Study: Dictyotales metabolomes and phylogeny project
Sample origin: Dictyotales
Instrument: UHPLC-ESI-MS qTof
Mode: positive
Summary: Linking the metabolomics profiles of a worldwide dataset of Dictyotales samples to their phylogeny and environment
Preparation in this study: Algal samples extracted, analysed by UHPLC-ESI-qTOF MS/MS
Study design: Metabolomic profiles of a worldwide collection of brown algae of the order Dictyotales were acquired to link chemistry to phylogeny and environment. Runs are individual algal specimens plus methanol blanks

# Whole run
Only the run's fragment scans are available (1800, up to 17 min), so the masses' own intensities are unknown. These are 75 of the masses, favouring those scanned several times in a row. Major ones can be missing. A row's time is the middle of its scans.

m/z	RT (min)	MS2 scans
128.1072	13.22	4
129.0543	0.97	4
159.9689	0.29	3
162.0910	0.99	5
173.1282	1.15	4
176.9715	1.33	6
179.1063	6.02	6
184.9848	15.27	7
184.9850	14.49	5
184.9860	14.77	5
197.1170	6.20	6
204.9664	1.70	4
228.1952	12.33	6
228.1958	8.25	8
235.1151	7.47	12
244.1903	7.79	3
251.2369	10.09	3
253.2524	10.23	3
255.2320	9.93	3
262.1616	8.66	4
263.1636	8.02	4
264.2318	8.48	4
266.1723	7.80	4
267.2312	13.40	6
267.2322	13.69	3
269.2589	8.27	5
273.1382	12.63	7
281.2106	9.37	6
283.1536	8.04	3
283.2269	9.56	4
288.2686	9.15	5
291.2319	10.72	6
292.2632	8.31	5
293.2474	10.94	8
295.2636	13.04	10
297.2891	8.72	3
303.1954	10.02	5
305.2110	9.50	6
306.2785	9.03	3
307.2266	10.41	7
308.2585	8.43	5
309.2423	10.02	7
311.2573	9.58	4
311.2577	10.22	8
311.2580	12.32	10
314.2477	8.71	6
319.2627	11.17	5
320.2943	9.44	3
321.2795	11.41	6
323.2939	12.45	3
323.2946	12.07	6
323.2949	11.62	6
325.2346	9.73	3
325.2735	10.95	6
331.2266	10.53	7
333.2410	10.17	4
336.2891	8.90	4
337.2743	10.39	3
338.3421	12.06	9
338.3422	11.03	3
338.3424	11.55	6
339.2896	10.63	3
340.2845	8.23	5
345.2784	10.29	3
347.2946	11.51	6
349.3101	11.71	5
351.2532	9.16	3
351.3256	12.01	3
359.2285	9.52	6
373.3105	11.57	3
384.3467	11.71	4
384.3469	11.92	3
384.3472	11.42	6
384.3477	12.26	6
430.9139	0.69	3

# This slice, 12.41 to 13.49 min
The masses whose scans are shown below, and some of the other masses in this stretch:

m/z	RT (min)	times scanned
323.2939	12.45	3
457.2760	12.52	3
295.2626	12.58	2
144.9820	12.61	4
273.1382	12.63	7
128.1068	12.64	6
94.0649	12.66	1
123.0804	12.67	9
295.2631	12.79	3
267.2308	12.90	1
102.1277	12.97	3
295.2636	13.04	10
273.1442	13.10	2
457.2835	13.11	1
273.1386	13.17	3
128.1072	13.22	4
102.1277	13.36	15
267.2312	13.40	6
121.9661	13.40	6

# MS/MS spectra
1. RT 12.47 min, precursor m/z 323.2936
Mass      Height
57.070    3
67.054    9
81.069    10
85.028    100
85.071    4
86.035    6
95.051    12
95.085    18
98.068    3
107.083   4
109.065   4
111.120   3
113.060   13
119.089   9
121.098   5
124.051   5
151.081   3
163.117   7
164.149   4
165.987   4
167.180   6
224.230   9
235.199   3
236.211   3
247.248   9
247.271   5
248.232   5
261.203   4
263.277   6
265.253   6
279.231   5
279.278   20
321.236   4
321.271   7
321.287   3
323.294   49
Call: Ion formula probably C21H39O2+.
Peak assignments: 279.231: C18H31O2+ (C3H8 lost); 265.253: C18H33O+ (C3H6O lost); 167.180: C12H23+; 113.060: C6H9O2+; 95.085: C7H11+; 85.028: C4H5O2+; 81.069: C6H9+; 67.054: C5H7+

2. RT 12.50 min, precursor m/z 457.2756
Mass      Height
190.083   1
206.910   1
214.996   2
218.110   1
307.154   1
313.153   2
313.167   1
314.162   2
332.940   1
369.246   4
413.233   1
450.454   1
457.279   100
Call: Ion formula probably C22H42NaO8+. This scan alone may not settle the call.

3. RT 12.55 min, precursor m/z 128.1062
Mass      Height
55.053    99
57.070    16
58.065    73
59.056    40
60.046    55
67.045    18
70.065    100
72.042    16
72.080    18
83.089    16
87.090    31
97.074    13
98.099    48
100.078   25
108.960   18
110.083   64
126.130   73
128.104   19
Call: The ion is C7H14NO+. This scan alone may not settle the call.

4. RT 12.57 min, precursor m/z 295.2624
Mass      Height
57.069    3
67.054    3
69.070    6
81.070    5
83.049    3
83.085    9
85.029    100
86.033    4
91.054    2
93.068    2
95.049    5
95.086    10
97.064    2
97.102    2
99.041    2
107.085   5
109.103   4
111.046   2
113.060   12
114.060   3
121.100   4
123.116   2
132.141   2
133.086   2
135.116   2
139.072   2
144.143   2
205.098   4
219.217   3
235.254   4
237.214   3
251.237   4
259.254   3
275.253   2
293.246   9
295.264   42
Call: Tentatively 6-methyl-2-tridecyl-2,3-dihydropyran-4-one, CCCCCCCCCCCCCC1CC(=O)C=C(C)O1 or a related isomer (C19H34O2, [M+H]+).
Peak assignments: 295.264: C19H35O2+ (precursor); 113.060: C6H9O2+; 107.085: C8H11+; 95.086: C7H11+; 95.049: C6H7O+; 85.029: C4H5O2+; 83.085: C6H11+; 81.070: C6H9+; 69.070: C5H9+
Structure candidates for C19H34O2 [M+H]+, most likely first: 6-methyl-2-tridecyl-2,3-dihydropyran-4-one, CCCCCCCCCCCCCC1CC(=O)C=C(C)O1 (0.34); not listed (0.66)

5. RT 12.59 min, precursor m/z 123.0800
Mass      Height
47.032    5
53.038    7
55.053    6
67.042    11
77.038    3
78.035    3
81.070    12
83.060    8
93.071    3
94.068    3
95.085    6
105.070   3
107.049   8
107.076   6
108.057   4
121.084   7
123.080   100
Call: Likely formula C8H10O ([M+H]+, ion C8H11O+).
Peak assignments: 123.080: C8H11O+ (precursor); 108.057: C7H8O+•; 107.049: C7H7O+ (CH4 lost); 105.070: C8H9+ (H2O lost); 95.085: C7H11+ (CO lost); 81.070: C6H9+ (C2H2O lost); 77.038: C6H5+ (C2H6O lost); 55.053: C4H7+ (C4H4O lost); 53.038: C4H5+ (C4H6O lost)
Structure candidates for C8H10O [M+H]+, most likely first: 3,4-Xylenol, Cc1ccc(O)cc1C (0.11); 2,5-dimethylphenol, Cc1ccc(C)c(O)c1 (0.07); 5-methyl-4-methylidenecyclohex-2-en-1-one, C=C1C=CC(=O)CC1C (0.05); not listed (0.77)

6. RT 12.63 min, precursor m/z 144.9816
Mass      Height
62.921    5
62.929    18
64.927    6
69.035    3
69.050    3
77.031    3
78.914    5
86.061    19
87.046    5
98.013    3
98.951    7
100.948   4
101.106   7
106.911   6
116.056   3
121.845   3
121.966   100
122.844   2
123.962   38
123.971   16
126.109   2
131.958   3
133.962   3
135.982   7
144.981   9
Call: Reads as inorganic or metal-containing ion.

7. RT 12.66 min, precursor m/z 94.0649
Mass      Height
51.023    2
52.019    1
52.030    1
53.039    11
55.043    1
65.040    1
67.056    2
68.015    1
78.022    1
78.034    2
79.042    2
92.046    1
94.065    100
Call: The ion is C6H8N+. This scan alone may not settle the call.
Peak assignments: 94.065: C6H8N+ (precursor); 79.042: C5H5N+•; 78.034: C5H4N+ (CH4 lost); 53.039: C4H5+ (C2H3N lost); 51.023: C4H3+ (C2H5N lost)

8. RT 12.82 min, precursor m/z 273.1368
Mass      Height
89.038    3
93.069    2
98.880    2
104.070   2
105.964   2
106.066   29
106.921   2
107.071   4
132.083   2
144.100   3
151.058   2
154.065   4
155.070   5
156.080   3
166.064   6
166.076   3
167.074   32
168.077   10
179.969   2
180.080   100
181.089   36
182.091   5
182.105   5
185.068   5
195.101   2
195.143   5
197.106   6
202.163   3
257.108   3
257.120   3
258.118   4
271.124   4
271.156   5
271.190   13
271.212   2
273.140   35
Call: Ion formula probably C19H17N2+. This scan alone may not settle the call.
Peak assignments: 273.140: C19H17N2+ (precursor); 181.089: C13H11N+•; 180.080: C13H10N+ (C6H7N lost); 166.064: C12H8N+; 154.065: C11H8N+

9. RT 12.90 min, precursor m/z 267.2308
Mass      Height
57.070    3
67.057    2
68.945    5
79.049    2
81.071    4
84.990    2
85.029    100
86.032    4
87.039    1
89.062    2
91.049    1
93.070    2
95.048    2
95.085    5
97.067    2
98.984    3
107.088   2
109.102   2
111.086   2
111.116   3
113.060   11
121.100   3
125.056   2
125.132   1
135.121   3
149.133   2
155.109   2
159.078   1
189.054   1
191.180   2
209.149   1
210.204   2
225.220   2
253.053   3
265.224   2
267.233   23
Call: Likely formula C17H30O2 ([M+H]+, ion C17H31O2+).
Peak assignments: 267.233: C17H31O2+ (precursor); 113.060: C6H9O2+; 95.085: C7H11+; 85.029: C4H5O2+; 81.071: C6H9+
Structure candidates for C17H30O2 [M+H]+, most likely first: CCCCCCCCCCCC1CC(=O)C=C(C)O1 (in silico) (0.16); not listed (0.84)

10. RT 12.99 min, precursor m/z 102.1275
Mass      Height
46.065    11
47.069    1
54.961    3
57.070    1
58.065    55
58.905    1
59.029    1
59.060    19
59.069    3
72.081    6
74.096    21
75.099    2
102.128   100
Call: Likely Triethylamine, CCN(CC)CC (C6H15N, [M+H]+). Class: Organonitrogen compounds.
Peak assignments: 102.128: C6H16N+ (precursor); 74.096: C4H12N+ (C2H4 lost); 72.081: C4H10N+ (C2H6 lost); 58.065: C3H8N+ (C3H8 lost); 46.065: C2H8N+ (C4H8 lost)
Structure candidates for C6H15N [M+H]+, most likely first: Triethylamine, CCN(CC)CC (0.82); not listed (0.18)

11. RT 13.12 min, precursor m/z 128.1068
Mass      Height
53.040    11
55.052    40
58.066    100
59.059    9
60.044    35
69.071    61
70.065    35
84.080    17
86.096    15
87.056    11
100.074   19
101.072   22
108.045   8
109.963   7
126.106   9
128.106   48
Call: The ion is C7H14NO+. This scan alone may not settle the call.
Peak assignments: 128.106: C7H14NO+ (precursor); 86.096: C5H12N+ (C2H2O lost); 84.080: C5H10N+ (C2H4O lost); 70.065: C4H8N+ (C3H6O lost); 60.044: C2H6NO+ (C5H8 lost); 58.066: C3H8N+ (C4H6O lost)

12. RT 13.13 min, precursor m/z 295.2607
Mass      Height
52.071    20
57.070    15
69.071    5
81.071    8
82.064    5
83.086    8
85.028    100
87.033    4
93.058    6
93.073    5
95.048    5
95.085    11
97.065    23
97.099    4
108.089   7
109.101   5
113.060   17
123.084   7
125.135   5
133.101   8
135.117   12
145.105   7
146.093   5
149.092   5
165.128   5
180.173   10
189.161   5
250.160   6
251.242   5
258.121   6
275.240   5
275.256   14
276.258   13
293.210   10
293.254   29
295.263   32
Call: Ion formula probably C19H35O2+. This scan alone may not settle the call.
Peak assignments: 295.263: C19H35O2+ (precursor); 165.128: C11H17O+; 135.117: C10H15+; 133.101: C10H13+; 113.060: C6H9O2+; 109.101: C8H13+; 97.065: C6H9O+; 95.085: C7H11+; 85.028: C4H5O2+; 83.086: C6H11+; 69.071: C5H9+; 57.070: C4H9+
Structure candidates for C19H34O2 [M+H]+, most likely first: Sterculic acid, CCCCCCCCC1=C(CCCCCCCC(=O)O)C1 (0.16); 6-methyl-2-tridecyl-2,3-dihydropyran-4-one, CCCCCCCCCCCCCC1CC(=O)C=C(C)O1 (0.04); not listed (0.80)

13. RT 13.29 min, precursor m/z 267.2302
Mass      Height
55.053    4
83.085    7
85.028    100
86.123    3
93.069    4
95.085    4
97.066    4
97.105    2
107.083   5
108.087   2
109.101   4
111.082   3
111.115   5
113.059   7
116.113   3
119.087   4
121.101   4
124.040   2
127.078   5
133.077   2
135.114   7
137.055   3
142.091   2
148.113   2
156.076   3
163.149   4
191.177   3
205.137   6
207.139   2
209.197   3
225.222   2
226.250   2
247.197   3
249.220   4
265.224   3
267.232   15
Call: Likely formula C17H30O2 ([M+H]+, ion C17H31O2+). This scan alone may not settle the call.
Peak assignments: 267.232: C17H31O2+ (precursor); 163.149: C12H19+; 113.059: C6H9O2+; 85.028: C4H5O2+; 83.085: C6H11+
Structure candidates for C17H30O2 [M+H]+, most likely first: CCCCCCCCCCCC1CC(=O)C=C(C)O1 (in silico) (0.15); not listed (0.85)

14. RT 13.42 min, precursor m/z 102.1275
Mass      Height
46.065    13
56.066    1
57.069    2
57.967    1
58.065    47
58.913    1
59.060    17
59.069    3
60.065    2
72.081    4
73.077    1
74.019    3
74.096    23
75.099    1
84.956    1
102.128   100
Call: Likely Triethylamine, CCN(CC)CC (C6H15N, [M+H]+). Class: Organonitrogen compounds.
Peak assignments: 102.128: C6H16N+ (precursor); 74.096: C4H12N+ (C2H4 lost); 72.081: C4H10N+ (C2H6 lost); 58.065: C3H8N+ (C3H8 lost); 46.065: C2H8N+ (C4H8 lost)
Structure candidates for C6H15N [M+H]+, most likely first: Triethylamine, CCN(CC)CC (0.82); not listed (0.18)

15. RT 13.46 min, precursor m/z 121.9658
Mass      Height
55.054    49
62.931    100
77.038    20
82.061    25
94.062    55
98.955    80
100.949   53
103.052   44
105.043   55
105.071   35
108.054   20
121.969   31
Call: Formula: undetermined. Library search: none.

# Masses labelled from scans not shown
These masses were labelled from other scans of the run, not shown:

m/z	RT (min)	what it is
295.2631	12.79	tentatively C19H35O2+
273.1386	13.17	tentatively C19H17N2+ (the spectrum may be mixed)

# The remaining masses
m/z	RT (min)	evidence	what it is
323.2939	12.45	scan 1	tentatively C21H39O2+
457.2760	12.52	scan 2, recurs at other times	tentatively C22H42NaO8+ (perhaps background, or a peak's tail)
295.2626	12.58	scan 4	tentatively 6-methyl-2-tridecyl-2,3-dihydropyran-4-one or an isomer, C19H34O2 [M+H]+
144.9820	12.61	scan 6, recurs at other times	probably an inorganic or metal-containing ion (perhaps background, or a peak's tail)
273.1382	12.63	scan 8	tentatively C19H17N2+
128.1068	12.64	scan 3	probably C7H14NO+
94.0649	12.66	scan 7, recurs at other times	probably C6H8N+ (perhaps background, or a peak's tail)
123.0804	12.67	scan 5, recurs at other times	probably C8H10O [M+H]+ (perhaps background, or a peak's tail)
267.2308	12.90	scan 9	probably C17H30O2 [M+H]+
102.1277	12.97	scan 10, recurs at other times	likely Triethylamine, C6H15N [M+H]+, usually a lab contaminant (perhaps background, or a peak's tail)
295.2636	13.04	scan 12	tentatively C19H35O2+
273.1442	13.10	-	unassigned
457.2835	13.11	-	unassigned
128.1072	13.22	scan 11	probably C7H14NO+
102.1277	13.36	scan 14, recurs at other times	likely Triethylamine, C6H15N [M+H]+, usually a lab contaminant (perhaps background, or a peak's tail)
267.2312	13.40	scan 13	probably C17H30O2 [M+H]+
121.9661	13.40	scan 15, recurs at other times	unassigned (perhaps background, or a peak's tail)